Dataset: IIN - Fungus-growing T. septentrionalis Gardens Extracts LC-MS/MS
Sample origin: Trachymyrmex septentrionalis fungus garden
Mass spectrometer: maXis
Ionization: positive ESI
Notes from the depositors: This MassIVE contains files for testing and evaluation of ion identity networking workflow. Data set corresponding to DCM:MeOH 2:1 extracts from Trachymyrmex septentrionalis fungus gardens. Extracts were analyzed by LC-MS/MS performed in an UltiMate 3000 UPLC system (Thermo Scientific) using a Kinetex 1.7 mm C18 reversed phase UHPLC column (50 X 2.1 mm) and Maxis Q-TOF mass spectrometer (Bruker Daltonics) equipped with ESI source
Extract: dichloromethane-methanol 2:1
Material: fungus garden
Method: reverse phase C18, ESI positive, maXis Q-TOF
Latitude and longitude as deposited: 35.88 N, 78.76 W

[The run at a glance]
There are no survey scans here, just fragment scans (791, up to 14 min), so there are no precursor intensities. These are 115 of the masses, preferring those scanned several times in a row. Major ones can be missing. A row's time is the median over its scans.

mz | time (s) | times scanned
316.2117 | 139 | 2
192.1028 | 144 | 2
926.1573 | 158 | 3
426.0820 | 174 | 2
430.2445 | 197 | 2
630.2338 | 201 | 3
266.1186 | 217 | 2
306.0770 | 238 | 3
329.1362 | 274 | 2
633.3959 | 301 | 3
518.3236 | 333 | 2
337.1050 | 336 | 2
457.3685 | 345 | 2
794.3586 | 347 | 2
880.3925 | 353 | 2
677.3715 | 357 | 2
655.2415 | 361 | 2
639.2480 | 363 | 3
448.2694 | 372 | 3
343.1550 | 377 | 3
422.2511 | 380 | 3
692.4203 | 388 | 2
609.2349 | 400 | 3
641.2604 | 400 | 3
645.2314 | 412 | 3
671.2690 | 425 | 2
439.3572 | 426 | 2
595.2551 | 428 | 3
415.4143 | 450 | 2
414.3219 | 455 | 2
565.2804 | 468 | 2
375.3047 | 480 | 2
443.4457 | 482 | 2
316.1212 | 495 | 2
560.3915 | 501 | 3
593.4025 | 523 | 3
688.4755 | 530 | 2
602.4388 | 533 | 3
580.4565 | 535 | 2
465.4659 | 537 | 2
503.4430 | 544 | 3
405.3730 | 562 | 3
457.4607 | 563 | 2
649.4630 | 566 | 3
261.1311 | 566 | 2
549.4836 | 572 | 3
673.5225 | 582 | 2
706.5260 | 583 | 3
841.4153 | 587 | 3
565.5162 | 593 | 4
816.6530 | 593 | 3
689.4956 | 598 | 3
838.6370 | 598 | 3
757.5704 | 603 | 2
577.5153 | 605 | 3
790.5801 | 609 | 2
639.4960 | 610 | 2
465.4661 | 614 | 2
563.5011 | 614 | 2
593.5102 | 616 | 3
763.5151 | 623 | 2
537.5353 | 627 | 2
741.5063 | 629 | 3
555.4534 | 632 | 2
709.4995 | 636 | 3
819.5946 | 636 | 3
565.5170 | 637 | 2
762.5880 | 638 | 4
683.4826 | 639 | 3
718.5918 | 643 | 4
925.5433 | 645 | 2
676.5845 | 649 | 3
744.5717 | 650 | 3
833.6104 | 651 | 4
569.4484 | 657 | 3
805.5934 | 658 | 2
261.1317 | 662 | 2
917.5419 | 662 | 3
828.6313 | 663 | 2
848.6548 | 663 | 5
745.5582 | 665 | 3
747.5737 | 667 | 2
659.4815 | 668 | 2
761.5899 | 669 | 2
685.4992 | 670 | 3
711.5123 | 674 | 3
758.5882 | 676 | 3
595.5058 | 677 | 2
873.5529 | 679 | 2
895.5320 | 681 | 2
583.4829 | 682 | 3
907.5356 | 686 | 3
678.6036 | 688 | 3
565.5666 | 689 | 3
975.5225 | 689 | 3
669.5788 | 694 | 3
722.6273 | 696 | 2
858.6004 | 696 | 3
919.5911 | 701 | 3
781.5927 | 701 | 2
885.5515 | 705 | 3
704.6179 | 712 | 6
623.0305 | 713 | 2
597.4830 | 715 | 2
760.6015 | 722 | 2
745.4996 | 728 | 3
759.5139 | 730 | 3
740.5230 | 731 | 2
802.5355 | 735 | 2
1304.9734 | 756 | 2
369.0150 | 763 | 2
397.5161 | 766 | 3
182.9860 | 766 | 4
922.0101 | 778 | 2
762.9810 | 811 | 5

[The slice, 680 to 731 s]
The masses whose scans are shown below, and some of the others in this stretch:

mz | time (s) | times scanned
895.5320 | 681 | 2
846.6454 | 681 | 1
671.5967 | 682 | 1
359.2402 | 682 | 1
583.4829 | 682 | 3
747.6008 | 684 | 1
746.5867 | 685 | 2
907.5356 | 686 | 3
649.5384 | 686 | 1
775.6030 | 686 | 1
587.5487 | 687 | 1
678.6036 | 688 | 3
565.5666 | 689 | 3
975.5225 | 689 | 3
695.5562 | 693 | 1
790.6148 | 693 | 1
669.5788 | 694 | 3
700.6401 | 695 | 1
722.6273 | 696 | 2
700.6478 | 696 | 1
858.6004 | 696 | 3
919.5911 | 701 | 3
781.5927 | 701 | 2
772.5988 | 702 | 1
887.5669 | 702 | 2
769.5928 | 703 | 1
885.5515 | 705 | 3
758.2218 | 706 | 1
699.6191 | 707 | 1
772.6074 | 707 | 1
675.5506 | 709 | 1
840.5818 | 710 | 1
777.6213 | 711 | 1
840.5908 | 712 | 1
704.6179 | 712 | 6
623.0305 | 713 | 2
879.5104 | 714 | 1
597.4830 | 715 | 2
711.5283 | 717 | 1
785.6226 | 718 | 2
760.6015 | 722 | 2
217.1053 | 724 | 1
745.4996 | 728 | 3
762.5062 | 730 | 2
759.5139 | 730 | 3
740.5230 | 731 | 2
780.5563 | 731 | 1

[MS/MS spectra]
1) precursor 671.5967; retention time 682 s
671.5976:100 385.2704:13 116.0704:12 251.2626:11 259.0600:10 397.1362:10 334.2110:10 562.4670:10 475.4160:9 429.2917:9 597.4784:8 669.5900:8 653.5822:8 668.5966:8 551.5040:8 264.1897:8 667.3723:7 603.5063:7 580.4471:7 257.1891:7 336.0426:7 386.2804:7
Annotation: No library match. No formula scored well. By mass alone: 116.0704 C5H10NO2+.

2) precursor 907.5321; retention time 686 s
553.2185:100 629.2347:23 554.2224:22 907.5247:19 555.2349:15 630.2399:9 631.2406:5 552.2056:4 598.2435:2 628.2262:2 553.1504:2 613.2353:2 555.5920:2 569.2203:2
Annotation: Tentative composition C55H72N4NaO6+. Confidence 0.51.
Ranked candidates for C55H72N4O6 [M+Na]+: 12% Pheophytin-b, C=Cc1c(C)c2cc3nc(c4c5[nH]c(cc6nc(cc1[nH]2)C(C=O)=C6CC)c(C)c5C(=O)C4C(=O)OC)C(CCC(=O)OCC=C(C)CCCC(C)CCCC(C)CCCC(C)C)C3C; 88% none of these

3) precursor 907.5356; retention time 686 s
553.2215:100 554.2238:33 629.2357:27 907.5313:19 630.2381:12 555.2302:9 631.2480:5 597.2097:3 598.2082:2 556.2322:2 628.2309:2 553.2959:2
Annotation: Tentative composition C55H72N4NaO6+. Confidence 0.51.
Ranked candidates for C55H72N4O6 [M+Na]+: 13% Pheophytin-b, C=Cc1c(C)c2cc3nc(c4c5[nH]c(cc6nc(cc1[nH]2)C(C=O)=C6CC)c(C)c5C(=O)C4C(=O)OC)C(CCC(=O)OCC=C(C)CCCC(C)CCCC(C)CCCC(C)C)C3C; 87% none of these
Peaks: 631.2480: C35H36N4NaO6+; 907.5313: C55H72N4NaO6+ (precursor)

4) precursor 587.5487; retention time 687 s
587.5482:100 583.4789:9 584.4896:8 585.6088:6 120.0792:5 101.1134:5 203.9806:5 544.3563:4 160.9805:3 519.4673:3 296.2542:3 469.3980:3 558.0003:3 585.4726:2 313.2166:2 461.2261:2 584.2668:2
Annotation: Tentative composition C36H72N2NaO2+. This ion alone may not settle the call.

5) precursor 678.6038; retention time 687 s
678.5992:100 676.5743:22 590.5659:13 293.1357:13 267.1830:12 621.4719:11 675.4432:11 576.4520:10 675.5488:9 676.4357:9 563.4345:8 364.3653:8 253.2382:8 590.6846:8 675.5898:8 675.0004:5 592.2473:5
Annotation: Tentative composition C40H81NNaO5+. This ion alone may not settle the call.

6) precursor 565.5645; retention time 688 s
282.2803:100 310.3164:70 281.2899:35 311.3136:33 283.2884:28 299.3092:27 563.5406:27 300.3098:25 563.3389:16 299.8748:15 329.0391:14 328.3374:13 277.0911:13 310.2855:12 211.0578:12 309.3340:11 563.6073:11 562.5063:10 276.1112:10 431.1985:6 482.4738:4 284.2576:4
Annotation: Ion formula C36H73N2O2+; adduct and structure open. This scan alone may not settle the call. Some main peaks are unassigned, so the spectrum may be mixed.

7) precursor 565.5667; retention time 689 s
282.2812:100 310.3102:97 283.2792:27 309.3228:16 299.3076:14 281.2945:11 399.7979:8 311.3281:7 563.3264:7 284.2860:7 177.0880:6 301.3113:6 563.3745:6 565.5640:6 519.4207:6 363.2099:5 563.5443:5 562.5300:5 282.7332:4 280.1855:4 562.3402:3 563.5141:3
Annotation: Tentatively N-[2-(hexadecanoylamino)ethyl]octadecanamide, CCCCCCCCCCCCCCCCCC(=O)NCCNC(=O)CCCCCCCCCCCCCCC or a related isomer (C36H72N2O2, [M+H]+). This scan alone may not settle the call. Confidence 0.69.
Peaks: 281.2945: C18H37N2+; 282.2812: C18H36NO+; 299.3076: C18H39N2O+; 301.3113: C19H41O2+; 310.3102: C20H40NO+; 311.3281: C21H43O+; 565.5640: C36H73N2O2+ (precursor)

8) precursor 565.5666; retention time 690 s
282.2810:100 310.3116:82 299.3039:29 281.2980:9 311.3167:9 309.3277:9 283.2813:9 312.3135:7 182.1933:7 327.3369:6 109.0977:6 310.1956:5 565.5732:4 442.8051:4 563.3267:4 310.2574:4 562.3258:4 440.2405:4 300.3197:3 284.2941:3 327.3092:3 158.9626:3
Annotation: [M+H]+ of C36H72N2O2; probably N-[2-(hexadecanoylamino)ethyl]octadecanamide, CCCCCCCCCCCCCCCCCC(=O)NCCNC(=O)CCCCCCCCCCCCCCC or a near isomer. Confidence 0.71.
Peaks: 282.2810: C18H36NO+; 299.3039: C18H39N2O+; 309.3277: C20H41N2+; 310.3116: C20H40NO+; 327.3369: C20H43N2O+

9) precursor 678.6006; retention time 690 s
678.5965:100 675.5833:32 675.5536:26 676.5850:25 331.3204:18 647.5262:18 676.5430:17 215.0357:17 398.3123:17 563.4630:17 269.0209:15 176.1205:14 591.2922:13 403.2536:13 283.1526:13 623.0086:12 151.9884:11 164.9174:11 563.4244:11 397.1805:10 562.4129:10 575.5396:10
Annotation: Tentative composition C40H81NNaO5+. This ion alone may not settle the call.

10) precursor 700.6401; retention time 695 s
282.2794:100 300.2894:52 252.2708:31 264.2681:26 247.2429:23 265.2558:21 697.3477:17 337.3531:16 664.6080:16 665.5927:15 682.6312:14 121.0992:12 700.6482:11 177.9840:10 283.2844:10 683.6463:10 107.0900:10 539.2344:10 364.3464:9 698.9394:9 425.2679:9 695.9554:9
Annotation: Tentative composition C42H86NO6+. Confidence 0.63.
Peaks: 247.2429: C18H31+; 264.2681: C18H34N+; 282.2794: C18H36NO+; 300.2894: C18H38NO2+; 682.6312: C42H84NO5+ (loss of H2O); 700.6482: C42H86NO6+ (precursor)

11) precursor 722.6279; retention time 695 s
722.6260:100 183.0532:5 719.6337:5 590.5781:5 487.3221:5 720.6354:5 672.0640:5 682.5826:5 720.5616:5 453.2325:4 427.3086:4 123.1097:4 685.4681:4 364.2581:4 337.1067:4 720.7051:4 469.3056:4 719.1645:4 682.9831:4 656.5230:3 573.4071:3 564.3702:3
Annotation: Tentative composition C42H85NNaO6+. This ion alone may not settle the call.

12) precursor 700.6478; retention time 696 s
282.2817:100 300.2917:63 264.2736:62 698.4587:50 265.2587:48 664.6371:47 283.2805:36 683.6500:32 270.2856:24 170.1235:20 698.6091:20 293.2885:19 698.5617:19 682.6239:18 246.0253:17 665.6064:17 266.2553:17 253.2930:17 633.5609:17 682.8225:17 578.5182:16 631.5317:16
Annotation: Tentative composition C42H86NO6+. Some main peaks are unassigned, so the spectrum may be mixed.

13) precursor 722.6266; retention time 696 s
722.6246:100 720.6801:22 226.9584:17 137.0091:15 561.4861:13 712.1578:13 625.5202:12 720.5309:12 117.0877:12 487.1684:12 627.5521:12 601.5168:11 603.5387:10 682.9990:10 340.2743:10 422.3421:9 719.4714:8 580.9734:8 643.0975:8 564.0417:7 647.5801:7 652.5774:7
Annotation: Tentative composition C42H85NNaO6+. This ion alone may not settle the call.

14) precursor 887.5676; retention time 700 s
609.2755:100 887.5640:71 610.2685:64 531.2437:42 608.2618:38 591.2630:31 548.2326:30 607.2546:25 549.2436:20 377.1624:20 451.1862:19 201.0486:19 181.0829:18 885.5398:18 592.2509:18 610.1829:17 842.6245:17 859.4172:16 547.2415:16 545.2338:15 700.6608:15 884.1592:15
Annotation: Tentative composition C55H75N4O6+. Confidence 0.60. Class: Tetrapyrroles and derivatives.
Ranked candidates for C55H74N4O6 [M+H]+: 18% Bacteriochlorophyll B, CC=C1c2cc3[nH]c4c(c3C)C(=O)C(C(=O)OC)c4c3nc(cc4[nH]c(cc(n2)C1C)c(C(C)=O)c4C)C(C)C3CCC(=O)OCC=C(C)CCCC(C)CCCC(C)CCCC(C)C; 5% C=Cc1c2[nH]c(c1C)C=C1NC(=C3c4[nH]c(c(C)c4C(=O)C3C(=O)OC)C=c3[nH]c(c(C=O)c3CC)=C2)C(CCC(=O)OCC=C(C)CCCC(C)CCCC(C)CCCC(C)C)C1C; 4% C=Cc1c(=CO)c2cc3nc(c4c5nc(cc6[nH]c(cc1[nH]2)c(C)c6CC)=C(C)C5=C(O)C4C(=O)OC)C(CCC(=O)OCC=C(C)CCCC(C)CCCC(C)CCCC(C)C)C3C; 73% none of these
Peaks: 181.0829: C5H13N2O5+; 545.2338: C36H33O5+; 591.2630: C35H35N4O5+; 607.2546: C35H35N4O6+; 609.2755: C35H37N4O6+; 887.5640: C55H75N4O6+ (precursor)

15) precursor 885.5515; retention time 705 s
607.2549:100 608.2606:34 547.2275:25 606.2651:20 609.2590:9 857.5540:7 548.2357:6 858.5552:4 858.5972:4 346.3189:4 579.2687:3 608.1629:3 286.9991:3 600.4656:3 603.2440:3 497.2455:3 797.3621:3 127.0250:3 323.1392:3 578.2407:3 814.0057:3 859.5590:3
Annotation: C55H73N4O6+; most likely C55H72N4O6 as [M+H]+. No structure assigned. Confidence 0.83. Class: Tetrapyrroles and derivatives.
Peaks: 607.2549: C35H35N4O6+; 857.5540: C54H73N4O5+ (loss of CO)

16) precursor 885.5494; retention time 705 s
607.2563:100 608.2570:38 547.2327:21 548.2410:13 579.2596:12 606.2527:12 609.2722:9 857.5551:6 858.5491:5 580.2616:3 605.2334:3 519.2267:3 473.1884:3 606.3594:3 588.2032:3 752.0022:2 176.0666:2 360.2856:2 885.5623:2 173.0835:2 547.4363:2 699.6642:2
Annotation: C55H73N4O6+; most likely C55H72N4O6 as [M+H]+. No structure assigned. Confidence 0.86.
Peaks: 547.2327: C33H31N4O4+; 548.2410: C35H34NO5+; 579.2596: C34H35N4O5+; 607.2563: C35H35N4O6+; 609.2722: C35H37N4O6+; 857.5551: C54H73N4O5+ (loss of CO); 885.5623: C55H73N4O6+ (precursor)

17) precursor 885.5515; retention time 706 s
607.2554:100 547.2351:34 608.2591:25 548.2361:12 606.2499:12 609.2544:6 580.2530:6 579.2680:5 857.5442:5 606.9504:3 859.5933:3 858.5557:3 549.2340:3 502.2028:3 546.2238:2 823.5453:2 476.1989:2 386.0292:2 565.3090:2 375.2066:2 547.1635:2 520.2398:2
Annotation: C55H73N4O6+; most likely C55H72N4O6 as [M+H]+. No structure assigned. Confidence 0.86.
Peaks: 547.2351: C33H31N4O4+; 607.2554: C35H35N4O6+

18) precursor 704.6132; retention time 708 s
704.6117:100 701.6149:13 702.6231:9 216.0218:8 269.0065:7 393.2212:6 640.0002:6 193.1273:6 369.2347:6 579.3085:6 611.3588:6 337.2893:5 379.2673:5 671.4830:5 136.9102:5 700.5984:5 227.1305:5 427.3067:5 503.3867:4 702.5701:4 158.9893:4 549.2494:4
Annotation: Ion formula C42H83NNaO5+; adduct and structure open. This ion alone may not settle the call.

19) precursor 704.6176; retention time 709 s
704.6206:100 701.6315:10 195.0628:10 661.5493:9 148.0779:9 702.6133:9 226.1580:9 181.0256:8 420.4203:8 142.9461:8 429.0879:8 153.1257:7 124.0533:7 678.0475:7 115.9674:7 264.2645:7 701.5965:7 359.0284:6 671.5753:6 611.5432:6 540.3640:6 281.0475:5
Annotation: Tentative composition C42H83NNaO5+. This ion alone may not settle the call.

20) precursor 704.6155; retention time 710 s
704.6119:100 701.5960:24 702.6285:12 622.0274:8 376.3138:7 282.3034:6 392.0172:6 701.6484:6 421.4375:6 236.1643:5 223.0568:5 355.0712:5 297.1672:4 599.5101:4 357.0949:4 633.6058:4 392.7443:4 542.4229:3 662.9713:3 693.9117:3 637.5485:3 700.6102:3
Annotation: Tentative composition C42H83NNaO5+. This ion alone may not settle the call.

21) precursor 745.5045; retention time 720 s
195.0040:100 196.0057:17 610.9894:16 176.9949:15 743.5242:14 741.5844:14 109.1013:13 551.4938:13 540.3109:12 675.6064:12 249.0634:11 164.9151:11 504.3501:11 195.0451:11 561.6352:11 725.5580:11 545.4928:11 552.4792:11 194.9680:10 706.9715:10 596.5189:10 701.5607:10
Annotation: Tentative composition C38H75NaO10P+.
Peaks: 109.1013: C8H13+; 195.0451: C13H7O2+

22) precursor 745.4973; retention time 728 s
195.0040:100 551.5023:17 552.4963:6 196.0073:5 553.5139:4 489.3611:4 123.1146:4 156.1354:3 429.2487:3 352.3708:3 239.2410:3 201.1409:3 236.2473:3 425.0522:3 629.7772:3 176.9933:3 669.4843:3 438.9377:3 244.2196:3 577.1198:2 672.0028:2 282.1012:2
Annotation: C38H75NaO10P+; most likely C38H75O10P as [M+Na]+. No structure assigned. Confidence 1.00.

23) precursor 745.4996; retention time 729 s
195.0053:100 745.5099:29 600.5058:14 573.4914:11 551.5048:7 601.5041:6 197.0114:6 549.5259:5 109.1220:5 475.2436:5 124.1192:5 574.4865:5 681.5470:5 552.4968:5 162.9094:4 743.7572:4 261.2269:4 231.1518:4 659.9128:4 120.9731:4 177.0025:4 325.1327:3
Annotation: Tentative composition C38H75NaO10P+.
Peaks: 475.2436: C21H41NaO8P+; 573.4914: C37H65O4+

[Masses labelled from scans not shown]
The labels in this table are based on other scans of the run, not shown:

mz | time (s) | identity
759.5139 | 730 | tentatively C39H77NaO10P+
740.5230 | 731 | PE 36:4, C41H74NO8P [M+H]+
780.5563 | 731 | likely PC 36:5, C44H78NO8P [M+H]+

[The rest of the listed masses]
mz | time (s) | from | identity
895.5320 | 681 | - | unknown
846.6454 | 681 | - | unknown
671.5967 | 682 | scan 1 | unknown
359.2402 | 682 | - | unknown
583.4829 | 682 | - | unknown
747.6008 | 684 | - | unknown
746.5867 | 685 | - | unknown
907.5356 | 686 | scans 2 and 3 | tentatively C55H72N4NaO6+
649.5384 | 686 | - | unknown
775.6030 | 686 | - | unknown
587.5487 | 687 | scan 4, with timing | probably [M+Na]+ of the molecule that gives 565.5666 (likely N-[2-(hexadecanoylamino)ethyl]octadecanamide or an isomer), usually a lab contaminant
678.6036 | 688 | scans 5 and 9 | tentatively C40H81NNaO5+
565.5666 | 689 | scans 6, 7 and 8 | likely N-[2-(hexadecanoylamino)ethyl]octadecanamide or an isomer, C36H72N2O2 [M+H]+, usually a lab contaminant
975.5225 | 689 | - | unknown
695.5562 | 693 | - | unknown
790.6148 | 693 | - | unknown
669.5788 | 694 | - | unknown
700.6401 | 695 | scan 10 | tentatively C42H86NO6+
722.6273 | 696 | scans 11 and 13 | tentatively C42H85NNaO6+
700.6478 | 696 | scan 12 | tentatively C42H86NO6+ (the spectrum may be mixed)
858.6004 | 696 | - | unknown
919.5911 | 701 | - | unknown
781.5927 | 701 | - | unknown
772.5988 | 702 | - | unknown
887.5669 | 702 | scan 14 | tentatively C55H75N4O6+
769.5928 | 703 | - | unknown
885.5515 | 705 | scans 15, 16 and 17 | probably C55H72N4O6 [M+H]+
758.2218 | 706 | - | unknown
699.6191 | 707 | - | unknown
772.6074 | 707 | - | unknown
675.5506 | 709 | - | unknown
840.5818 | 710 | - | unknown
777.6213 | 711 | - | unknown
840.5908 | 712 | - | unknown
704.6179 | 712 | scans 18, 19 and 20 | probably C42H83NNaO5+
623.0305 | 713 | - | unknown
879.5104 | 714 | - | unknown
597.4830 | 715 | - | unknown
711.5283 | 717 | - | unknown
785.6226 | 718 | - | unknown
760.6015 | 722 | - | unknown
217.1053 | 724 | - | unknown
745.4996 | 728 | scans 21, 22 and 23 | probably C38H75O10P [M+Na]+
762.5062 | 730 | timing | probably [M+Na]+ of the molecule that gives 740.5230 (PE 36:4)

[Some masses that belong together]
- At 689 s, 2 masses probably come from one molecule, likely N-[2-(hexadecanoylamino)ethyl]octadecanamide or an isomer (C36H72N2O2), usually a lab contaminant: 565.5666 [M+H]+ and 587.5487 [M+Na]+.
- At 731 s, 2 masses probably come from one molecule, PE 36:4 (C41H74NO8P): 740.5230 [M+H]+ and 762.5062 [M+Na]+.